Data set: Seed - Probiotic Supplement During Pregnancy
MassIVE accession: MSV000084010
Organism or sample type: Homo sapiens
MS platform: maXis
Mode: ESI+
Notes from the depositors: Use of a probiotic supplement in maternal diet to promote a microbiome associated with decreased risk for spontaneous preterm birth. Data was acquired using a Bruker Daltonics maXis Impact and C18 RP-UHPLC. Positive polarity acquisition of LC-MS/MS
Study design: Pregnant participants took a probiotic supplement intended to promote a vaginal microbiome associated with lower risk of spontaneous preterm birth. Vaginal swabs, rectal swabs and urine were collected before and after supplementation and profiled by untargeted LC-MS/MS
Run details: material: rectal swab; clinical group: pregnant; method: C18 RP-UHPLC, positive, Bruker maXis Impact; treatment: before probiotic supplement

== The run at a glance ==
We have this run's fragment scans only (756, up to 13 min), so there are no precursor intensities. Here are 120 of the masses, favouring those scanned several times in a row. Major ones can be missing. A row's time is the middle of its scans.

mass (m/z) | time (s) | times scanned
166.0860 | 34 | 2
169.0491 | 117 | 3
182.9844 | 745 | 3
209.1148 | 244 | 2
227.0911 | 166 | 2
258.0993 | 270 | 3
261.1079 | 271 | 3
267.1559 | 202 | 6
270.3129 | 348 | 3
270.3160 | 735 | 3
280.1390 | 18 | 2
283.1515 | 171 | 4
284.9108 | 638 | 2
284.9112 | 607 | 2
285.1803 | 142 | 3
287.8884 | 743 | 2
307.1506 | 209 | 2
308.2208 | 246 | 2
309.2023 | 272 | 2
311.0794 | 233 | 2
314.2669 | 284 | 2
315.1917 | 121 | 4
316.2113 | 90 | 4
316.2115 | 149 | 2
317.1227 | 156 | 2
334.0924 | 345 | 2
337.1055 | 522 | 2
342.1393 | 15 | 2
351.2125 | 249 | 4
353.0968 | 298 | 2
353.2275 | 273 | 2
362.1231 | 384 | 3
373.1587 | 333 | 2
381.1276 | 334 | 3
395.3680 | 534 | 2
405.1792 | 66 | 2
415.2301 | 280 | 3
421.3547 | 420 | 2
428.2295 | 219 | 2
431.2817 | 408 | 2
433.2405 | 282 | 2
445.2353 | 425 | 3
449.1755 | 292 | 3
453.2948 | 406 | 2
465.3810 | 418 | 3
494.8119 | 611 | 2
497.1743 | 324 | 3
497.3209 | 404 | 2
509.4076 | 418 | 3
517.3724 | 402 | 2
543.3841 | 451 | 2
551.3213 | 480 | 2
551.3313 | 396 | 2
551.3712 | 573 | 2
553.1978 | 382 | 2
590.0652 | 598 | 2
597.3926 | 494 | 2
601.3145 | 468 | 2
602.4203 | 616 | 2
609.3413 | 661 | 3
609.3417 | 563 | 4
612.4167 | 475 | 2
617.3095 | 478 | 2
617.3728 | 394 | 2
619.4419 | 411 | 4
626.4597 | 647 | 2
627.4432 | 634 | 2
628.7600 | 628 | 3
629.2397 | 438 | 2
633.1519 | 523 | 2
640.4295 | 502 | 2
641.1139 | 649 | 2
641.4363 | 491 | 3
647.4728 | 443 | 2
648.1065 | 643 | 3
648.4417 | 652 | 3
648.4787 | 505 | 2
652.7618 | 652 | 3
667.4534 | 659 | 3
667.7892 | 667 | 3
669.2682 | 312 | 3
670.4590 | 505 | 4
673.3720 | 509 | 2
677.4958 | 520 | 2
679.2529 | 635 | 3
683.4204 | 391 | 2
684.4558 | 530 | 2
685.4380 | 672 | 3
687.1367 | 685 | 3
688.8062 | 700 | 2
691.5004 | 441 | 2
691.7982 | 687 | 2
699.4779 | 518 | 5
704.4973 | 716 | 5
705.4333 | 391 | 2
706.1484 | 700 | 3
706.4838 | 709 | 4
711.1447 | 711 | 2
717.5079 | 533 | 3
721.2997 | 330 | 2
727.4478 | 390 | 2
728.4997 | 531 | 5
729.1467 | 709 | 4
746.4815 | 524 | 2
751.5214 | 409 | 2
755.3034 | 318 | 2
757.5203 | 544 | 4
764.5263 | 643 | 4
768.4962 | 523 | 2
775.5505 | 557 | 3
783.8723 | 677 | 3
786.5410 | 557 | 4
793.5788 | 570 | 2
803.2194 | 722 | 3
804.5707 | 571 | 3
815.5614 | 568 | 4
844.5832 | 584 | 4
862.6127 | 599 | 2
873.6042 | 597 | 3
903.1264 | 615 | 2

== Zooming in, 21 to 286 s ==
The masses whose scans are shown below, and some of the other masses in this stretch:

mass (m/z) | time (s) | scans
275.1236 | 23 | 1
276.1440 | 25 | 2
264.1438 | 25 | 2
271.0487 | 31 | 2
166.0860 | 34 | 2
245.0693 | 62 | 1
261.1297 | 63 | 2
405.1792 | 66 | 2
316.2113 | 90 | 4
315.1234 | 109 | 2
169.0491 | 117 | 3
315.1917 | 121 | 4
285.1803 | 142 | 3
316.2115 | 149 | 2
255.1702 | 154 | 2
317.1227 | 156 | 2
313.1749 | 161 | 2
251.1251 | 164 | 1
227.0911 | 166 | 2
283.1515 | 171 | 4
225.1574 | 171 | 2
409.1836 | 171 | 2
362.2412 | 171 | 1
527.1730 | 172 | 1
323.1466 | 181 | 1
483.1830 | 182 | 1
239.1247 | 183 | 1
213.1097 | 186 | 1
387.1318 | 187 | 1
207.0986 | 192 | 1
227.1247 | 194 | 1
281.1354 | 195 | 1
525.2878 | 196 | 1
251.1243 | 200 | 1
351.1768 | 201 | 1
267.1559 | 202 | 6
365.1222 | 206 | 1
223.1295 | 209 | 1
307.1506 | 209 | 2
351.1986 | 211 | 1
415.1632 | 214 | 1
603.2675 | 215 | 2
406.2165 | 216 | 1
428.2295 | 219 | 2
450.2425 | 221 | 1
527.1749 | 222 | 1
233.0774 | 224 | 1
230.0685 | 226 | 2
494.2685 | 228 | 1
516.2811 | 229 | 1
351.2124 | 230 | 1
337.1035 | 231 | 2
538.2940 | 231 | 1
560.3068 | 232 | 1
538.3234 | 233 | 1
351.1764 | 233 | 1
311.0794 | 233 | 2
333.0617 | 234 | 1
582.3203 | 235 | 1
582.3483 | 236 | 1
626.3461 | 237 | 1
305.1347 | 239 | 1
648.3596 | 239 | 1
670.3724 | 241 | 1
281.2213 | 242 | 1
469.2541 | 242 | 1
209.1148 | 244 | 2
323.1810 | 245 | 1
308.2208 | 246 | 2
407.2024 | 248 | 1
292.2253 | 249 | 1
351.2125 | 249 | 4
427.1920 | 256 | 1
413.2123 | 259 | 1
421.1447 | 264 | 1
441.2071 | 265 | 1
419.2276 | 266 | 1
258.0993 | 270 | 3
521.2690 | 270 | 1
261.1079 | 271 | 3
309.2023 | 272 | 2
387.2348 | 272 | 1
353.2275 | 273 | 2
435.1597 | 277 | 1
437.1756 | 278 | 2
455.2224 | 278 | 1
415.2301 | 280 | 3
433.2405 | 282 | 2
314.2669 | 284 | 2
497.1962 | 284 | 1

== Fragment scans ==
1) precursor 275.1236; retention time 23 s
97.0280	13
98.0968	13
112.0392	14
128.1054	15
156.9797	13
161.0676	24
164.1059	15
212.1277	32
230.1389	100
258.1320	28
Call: By mass alone: 98.0968 C6H12N+.

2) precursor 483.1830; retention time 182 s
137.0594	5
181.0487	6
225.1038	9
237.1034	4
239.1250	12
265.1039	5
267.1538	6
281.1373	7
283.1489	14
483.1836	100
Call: Formula candidates: C18H31N2O13+, score 0.19.

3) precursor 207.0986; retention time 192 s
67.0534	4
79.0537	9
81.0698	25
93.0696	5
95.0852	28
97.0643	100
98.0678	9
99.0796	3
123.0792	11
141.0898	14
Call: Formula candidates: C7H15N2O5+, score 0.22.

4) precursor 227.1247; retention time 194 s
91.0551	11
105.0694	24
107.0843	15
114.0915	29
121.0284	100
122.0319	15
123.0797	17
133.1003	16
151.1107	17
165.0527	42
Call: Ion formula C10H20NaO4+; adduct and structure open. This ion alone may not settle the call.

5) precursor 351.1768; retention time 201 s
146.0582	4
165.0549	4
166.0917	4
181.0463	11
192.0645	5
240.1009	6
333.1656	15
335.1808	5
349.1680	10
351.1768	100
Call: Tentative composition C17H28NaO6+. This ion alone may not settle the call. Confidence 0.60.
Peaks: 351.1768 = precursor; 333.1656 = C17H26NaO5+ (loss of H2O); 181.0463 = C7H10NaO4+; 165.0549 = C9H9O3+

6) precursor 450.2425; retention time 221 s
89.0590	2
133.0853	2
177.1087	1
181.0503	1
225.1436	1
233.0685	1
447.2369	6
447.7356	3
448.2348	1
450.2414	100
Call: By mass alone: 89.0590 C4H9O2+. Often a marker: 89.0590 (polyethylene glycol unit); isomers are possible.

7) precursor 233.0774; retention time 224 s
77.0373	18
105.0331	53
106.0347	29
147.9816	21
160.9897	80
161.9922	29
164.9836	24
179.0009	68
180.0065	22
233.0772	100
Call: Ion formula C11H14NaO4+; adduct and structure open. Some main peaks are unassigned, so the spectrum may be mixed.

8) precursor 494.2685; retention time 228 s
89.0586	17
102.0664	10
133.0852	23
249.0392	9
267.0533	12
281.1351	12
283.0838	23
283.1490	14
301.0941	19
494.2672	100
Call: By mass alone: 89.0586 C4H9O2+. Often a marker: 89.0586 (polyethylene glycol unit); isomers are possible.

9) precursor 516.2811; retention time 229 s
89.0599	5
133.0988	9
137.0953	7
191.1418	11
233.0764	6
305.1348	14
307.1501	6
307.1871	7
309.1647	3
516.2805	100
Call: By mass alone: 89.0599 C4H9O2+. Often a marker: 89.0599 (polyethylene glycol unit); isomers are possible.

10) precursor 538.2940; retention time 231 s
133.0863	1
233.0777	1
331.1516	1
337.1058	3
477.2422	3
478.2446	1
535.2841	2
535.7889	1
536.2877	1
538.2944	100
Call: Not annotated.

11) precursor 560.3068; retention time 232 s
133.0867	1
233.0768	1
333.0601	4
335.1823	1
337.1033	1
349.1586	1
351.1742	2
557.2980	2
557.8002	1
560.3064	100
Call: Tentative composition C27H46NO11+. This scan alone may not settle the call.

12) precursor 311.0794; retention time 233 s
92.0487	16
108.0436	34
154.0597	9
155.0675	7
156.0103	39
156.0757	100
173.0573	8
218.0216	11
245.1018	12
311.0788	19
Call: [M+H]+ of C12H14N4O4S; a weak lead is Sulfadimethoxine, COc1cc(NS(=O)(=O)c2ccc(N)cc2)nc(OC)n1 or something close to it. This scan alone may not settle the call. Confidence 0.61.
Peaks: 311.0788 = precursor; 245.1018 = C12H13N4O2+ (loss of H2O2S); 173.0573 = C6H9N2O4+; 156.0757 = C6H10N3O2+; 154.0597 = C6H8N3O2+; 108.0436 = C6H6NO+; 92.0487 = C6H6N+
Ranked candidates for C12H14N4O4S [M+H]+: 24% Sulfadimethoxine, COc1cc(NS(=O)(=O)c2ccc(N)cc2)nc(OC)n1; 7% Sulfadoxine, COc1ncnc(NS(=O)(=O)c2ccc(N)cc2)c1OC; 3% sulphamoprine, COc1cc(OC)nc(NS(=O)(=O)c2ccc(N)cc2)n1; 66% not listed

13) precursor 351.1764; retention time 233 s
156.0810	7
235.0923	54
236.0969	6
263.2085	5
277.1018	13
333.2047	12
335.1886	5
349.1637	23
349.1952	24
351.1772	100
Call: Tentative composition C17H28NaO6+. This scan alone may not settle the call.

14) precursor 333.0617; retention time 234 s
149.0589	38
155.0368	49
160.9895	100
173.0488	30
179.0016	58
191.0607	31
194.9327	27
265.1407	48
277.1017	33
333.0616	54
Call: Appears at about the same time as scan 12, and together they fit one molecule, C12H14N4O4S, as [M+H]+ there and [M+Na]+ here. [M+Na]+ of C12H14N4O4S; best candidate, uncertain: Sulfadimethoxine, COc1cc(NS(=O)(=O)c2ccc(N)cc2)nc(OC)n1. This ion alone may not settle the call. Confidence 0.52.

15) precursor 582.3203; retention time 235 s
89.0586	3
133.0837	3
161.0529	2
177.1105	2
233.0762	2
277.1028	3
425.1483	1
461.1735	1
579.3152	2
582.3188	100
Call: By mass alone: 89.0586 C4H9O2+. Often a marker: 89.0586 (polyethylene glycol unit); isomers are possible.

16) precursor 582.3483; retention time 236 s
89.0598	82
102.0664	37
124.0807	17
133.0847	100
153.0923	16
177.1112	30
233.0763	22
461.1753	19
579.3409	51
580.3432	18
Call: Tentative composition C27H52NO12+. Confidence 0.59.
Peaks: 177.1112 = C8H17O4+; 153.0923 = C9H13O2+; 133.0847 = C6H13O3+; 89.0598 = C4H9O2+

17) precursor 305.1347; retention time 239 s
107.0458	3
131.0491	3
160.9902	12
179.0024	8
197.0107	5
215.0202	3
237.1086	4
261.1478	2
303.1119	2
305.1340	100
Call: Tentative composition C15H22NaO5+. This scan alone may not settle the call.

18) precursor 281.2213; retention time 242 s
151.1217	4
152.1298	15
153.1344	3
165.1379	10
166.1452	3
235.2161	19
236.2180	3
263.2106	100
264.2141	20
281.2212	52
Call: Tentative composition C16H29N2O2+. Confidence 0.50.
Peaks: 281.2212 = precursor; 263.2106 = C16H27N2O+ (loss of H2O); 235.2161 = C15H27N2+ (loss of CH2O2); 165.1379 = C10H17N2+; 151.1217 = C9H15N2+

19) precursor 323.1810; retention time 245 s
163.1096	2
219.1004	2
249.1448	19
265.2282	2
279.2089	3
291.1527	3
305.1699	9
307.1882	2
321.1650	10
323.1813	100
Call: Tentative composition C16H28NaO5+. This scan alone may not settle the call. Confidence 0.70.
Peaks: 323.1813 = precursor; 305.1699 = C16H26NaO4+ (loss of H2O); 249.1448 = C13H22NaO3+ (loss of C3H6O2); 163.1096 = C9H16NaO+

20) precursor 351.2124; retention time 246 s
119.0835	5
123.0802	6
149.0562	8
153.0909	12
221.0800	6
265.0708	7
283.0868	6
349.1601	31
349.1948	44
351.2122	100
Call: Tentative composition C18H32NaO5+. This scan alone may not settle the call.

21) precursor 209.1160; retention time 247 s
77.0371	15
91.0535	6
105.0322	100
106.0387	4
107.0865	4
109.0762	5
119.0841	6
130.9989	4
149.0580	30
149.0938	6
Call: Likely formula C12H16O3 ([M+H]+, ion C12H17O3+). Confidence 0.86. Class: Benzene and substituted derivatives. This scan alone may not settle the call.
Peaks: 119.0841 = C9H11+ (loss of C3H6O3); 105.0322 = C7H5O+; 91.0535 = C7H7+; 77.0371 = C6H5+
Ranked candidates for C12H16O3 [M+H]+: 27% 2-propoxyethyl benzoate, CCCOCCOC(=O)c1ccccc1; 7% 2-propan-2-yloxyethyl benzoate, CC(C)OCCOC(=O)c1ccccc1; 66% not listed

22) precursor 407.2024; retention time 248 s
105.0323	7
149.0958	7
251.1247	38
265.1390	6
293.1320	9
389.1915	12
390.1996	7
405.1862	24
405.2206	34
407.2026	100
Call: Tentative composition C20H32NaO7+. This scan alone may not settle the call. Confidence 0.74.
Peaks: 407.2026 = precursor; 389.1915 = C20H30NaO6+ (loss of H2O); 265.1390 = C13H22NaO4+; 251.1247 = C12H20NaO4+

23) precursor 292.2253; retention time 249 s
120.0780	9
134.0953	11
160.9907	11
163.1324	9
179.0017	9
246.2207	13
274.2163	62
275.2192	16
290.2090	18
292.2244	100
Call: Tentative composition C18H30NO2+. This scan alone may not settle the call.

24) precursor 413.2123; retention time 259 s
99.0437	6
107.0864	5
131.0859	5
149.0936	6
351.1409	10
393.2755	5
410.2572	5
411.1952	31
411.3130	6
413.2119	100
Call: By mass alone: 107.0864 C8H11+.

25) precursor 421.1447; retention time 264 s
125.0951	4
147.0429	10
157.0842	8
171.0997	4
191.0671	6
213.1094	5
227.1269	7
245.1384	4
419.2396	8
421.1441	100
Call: No confident match or formula.

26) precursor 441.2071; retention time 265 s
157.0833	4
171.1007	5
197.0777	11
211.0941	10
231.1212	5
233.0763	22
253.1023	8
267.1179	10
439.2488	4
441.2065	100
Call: Tentative composition C20H34NaO9+. This scan alone may not settle the call. Confidence 0.64.
Peaks: 441.2065 = precursor; 267.1179 = C12H20NaO5+; 253.1023 = C11H18NaO5+; 233.0763 = C11H14NaO4+; 211.0941 = C9H16NaO4+; 197.0777 = C8H14NaO4+; 157.0833 = C6H14NaO3+

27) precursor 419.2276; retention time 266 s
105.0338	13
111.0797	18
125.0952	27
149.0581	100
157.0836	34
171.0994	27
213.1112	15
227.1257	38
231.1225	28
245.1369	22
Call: Tentative composition C20H35O9+.
Peaks: 245.1369 = C12H21O5+; 231.1225 = C11H19O5+; 227.1257 = C12H19O4+; 213.1112 = C11H17O4+; 149.0581 = C9H9O2+; 125.0952 = C8H13O+; 111.0797 = C7H11O+; 105.0338 = C7H5O+

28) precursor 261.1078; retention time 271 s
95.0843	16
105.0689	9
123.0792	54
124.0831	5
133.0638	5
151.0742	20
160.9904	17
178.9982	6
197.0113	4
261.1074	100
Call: Tentative composition C13H18NaO4+. Confidence 0.69.
Ranked candidates for C13H18O4 [M+Na]+: 9% CC(C)C(=O)OC1(C)C2CC3CC2C(=O)OC31; 8% CC(C)C(=O)OC1(C)C2CC3C(=O)OC1C3C2; 8% CC(C)C(=O)OC1C2CCC3C(C2)C(=O)OC31; 5% CC(C)C(=O)OC1CC2CC1C1COC(=O)C21; 70% not listed

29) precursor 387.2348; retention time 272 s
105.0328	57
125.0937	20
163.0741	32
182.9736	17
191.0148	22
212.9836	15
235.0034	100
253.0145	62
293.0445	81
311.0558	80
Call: Likely calcium adduct ion: CaC18H39N2O2S+. Confidence 0.51.

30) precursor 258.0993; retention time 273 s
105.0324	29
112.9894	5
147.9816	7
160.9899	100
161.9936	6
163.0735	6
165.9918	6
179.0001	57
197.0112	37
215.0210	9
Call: Likely metal adduct ion. Confidence 0.55.

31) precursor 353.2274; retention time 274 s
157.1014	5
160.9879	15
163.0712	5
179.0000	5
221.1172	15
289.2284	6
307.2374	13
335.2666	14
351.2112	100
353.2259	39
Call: Tentative composition C18H34NaO5+. This scan alone may not settle the call.

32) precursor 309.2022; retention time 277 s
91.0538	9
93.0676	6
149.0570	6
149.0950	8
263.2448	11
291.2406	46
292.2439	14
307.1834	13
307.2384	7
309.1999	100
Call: Not annotated.

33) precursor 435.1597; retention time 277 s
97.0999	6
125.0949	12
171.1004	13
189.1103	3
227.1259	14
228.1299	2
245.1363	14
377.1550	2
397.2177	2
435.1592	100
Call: Tentative composition C20H28NaO9+. This scan alone may not settle the call. Confidence 0.62.
Peaks: 435.1592 = precursor; 377.1550 = C18H26NaO7+ (loss of C2H2O2); 189.1103 = C9H17O4+; 97.0999 = C7H13+

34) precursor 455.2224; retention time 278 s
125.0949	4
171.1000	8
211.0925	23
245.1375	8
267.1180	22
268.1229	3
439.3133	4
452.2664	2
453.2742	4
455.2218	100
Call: Tentative composition C21H36NaO9+.
Peaks: 455.2218 = precursor; 267.1180 = C12H20NaO5+; 211.0925 = C9H16NaO4+

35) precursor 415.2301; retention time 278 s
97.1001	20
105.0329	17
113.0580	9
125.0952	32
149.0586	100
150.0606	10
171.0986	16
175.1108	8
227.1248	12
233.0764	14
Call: Ion formula C21H35O8+; adduct and structure open. This scan alone may not settle the call. Confidence 0.92.
Peaks: 175.1108 = C12H15O+; 149.0586 = C9H9O2+; 125.0952 = C8H13O+; 105.0329 = C7H5O+; 97.1001 = C7H13+

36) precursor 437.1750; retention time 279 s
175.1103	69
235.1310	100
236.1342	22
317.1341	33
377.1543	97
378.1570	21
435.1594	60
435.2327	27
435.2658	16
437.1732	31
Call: Likely formula C20H30O9 ([M+Na]+, ion C20H30NaO9+). Confidence 0.75.
Peaks: 377.1543 = C18H26NaO7+ (loss of C2H4O2); 317.1341 = C16H22NaO5+
Ranked candidates for C20H30O9 [M+Na]+: 7% C=C(CCOC(C)=O)CC1CC(OC(C)=O)C(OC(C)=O)C(CCOC(C)=O)O1; 5% C=CC(CC(COC(C)=O)OC(C)=O)OC(C=C)CC(COC(C)=O)OC(C)=O; 88% not listed

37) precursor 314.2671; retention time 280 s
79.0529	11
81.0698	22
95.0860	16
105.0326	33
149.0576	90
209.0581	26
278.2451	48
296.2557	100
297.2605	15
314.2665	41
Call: Ion formula C18H36NO3+; adduct and structure open. This scan alone may not settle the call. Confidence 0.93.
Peaks: 314.2665 = precursor; 296.2557 = C18H34NO2+ (loss of H2O); 278.2451 = C18H32NO+ (loss of 2 H2O); 105.0326 = C7H5O+; 95.0860 = C7H11+; 81.0698 = C6H9+; 79.0529 = C6H7+

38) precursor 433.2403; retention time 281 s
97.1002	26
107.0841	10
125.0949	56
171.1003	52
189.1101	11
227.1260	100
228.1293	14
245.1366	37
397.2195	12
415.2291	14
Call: Tentative composition C21H37O9+.
Peaks: 415.2291 = C21H35O8+ (loss of H2O); 397.2195 = C21H33O7+ (loss of 2 H2O); 245.1366 = C12H21O5+; 227.1260 = C12H19O4+; 171.1003 = C9H15O3+; 125.0949 = C8H13O+; 107.0841 = C8H11+; 97.1002 = C7H13+

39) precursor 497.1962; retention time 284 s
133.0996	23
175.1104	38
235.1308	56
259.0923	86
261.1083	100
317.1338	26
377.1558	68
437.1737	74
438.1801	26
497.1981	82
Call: Likely metal adduct ion. Confidence 0.51.

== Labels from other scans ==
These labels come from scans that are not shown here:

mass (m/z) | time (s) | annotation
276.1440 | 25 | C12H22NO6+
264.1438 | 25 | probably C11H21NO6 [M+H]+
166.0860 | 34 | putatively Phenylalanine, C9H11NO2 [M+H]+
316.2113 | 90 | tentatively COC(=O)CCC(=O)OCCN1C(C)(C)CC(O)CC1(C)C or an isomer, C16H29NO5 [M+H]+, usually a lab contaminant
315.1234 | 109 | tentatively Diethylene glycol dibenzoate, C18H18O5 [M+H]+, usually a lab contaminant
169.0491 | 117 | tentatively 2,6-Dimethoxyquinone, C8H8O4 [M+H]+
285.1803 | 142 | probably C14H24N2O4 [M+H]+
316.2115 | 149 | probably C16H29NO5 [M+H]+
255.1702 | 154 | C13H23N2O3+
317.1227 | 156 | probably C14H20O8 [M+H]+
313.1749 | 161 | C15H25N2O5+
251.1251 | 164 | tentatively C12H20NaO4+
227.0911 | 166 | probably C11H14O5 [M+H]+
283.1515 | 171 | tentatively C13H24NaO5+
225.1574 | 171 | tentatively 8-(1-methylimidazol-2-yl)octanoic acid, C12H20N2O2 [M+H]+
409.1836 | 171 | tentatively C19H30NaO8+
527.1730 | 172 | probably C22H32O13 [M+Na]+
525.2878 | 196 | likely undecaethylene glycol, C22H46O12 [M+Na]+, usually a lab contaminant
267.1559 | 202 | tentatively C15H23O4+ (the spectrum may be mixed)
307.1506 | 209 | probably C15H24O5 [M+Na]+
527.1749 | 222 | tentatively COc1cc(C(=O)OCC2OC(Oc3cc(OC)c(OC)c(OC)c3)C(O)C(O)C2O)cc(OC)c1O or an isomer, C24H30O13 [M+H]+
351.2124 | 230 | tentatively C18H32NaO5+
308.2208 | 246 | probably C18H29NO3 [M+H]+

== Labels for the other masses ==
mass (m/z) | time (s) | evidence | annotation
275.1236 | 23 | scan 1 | unknown
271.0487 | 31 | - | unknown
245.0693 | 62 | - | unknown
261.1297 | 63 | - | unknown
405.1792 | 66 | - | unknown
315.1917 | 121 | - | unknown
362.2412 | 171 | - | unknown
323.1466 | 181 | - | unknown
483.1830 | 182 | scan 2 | unknown
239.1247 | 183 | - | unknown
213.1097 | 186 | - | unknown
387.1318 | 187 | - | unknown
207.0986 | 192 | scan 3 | unknown
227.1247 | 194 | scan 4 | probably C10H20NaO4+
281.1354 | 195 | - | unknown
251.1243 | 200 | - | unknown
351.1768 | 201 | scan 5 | tentatively C17H28NaO6+
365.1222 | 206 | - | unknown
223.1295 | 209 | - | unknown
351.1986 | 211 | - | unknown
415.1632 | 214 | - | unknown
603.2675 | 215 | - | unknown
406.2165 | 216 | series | probably a PEG-type polymer or detergent, in a series 44.026 Da apart in neutral mass
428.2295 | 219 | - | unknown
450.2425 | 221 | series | probably a PEG-type polymer or detergent, in a series 44.026 Da apart in neutral mass
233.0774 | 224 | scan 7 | probably C11H14NaO4+ (the spectrum may be mixed)
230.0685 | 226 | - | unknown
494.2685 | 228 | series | probably a PEG-type polymer or detergent, in a series 44.026 Da apart in neutral mass
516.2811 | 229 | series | probably a PEG-type polymer or detergent, in a series 44.026 Da apart in neutral mass
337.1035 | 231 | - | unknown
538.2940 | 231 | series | probably a PEG-type polymer or detergent, in a series 44.026 Da apart in neutral mass
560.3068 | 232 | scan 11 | tentatively C27H46NO11+, in a PEG-type series, so probably a contaminant
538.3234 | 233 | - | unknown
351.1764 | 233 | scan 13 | tentatively C17H28NaO6+
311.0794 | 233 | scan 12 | tentatively Sulfadimethoxine or an isomer, C12H14N4O4S [M+H]+, often an added standard
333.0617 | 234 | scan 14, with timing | probably [M+Na]+ of the molecule that gives 311.0794 (tentatively Sulfadimethoxine or an isomer), often an added standard
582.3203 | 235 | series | probably a PEG-type polymer or detergent, in a series 44.026 Da apart in neutral mass
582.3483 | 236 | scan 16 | tentatively C27H52NO12+
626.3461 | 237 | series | probably a PEG-type polymer or detergent, in a series 44.026 Da apart in neutral mass
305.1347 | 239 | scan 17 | tentatively C15H22NaO5+
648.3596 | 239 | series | probably a PEG-type polymer or detergent, in a series 44.026 Da apart in neutral mass
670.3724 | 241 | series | probably a PEG-type polymer or detergent, in a series 44.026 Da apart in neutral mass
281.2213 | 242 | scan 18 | tentatively C16H29N2O2+
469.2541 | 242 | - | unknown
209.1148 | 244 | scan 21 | probably C12H16O3 [M+H]+
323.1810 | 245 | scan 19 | tentatively C16H28NaO5+
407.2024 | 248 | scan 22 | tentatively C20H32NaO7+
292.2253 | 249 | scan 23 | tentatively C18H30NO2+
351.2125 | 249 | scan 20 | tentatively C18H32NaO5+
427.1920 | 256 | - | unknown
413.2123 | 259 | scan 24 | unknown
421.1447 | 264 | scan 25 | unknown
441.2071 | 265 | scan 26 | tentatively C20H34NaO9+
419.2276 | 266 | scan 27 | tentatively C20H35O9+
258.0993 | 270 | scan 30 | probably a metal adduct ion
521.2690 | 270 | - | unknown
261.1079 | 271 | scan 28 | tentatively C13H18NaO4+
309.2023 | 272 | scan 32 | unknown
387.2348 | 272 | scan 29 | probably a calcium adduct ion
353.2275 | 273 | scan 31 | tentatively C18H34NaO5+
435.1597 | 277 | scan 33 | tentatively C20H28NaO9+
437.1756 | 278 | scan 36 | probably C20H30O9 [M+Na]+
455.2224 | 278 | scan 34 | tentatively C21H36NaO9+
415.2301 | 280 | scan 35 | probably C21H35O8+
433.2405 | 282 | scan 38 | tentatively C21H37O9+
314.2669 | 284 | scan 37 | probably C18H36NO3+
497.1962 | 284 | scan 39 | probably a metal adduct ion

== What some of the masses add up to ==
- At 233 s, 2 masses probably come from one molecule, tentatively Sulfadimethoxine or an isomer (C12H14N4O4S), often an added standard: 311.0794 [M+H]+ and 333.0617 [M+Na]+.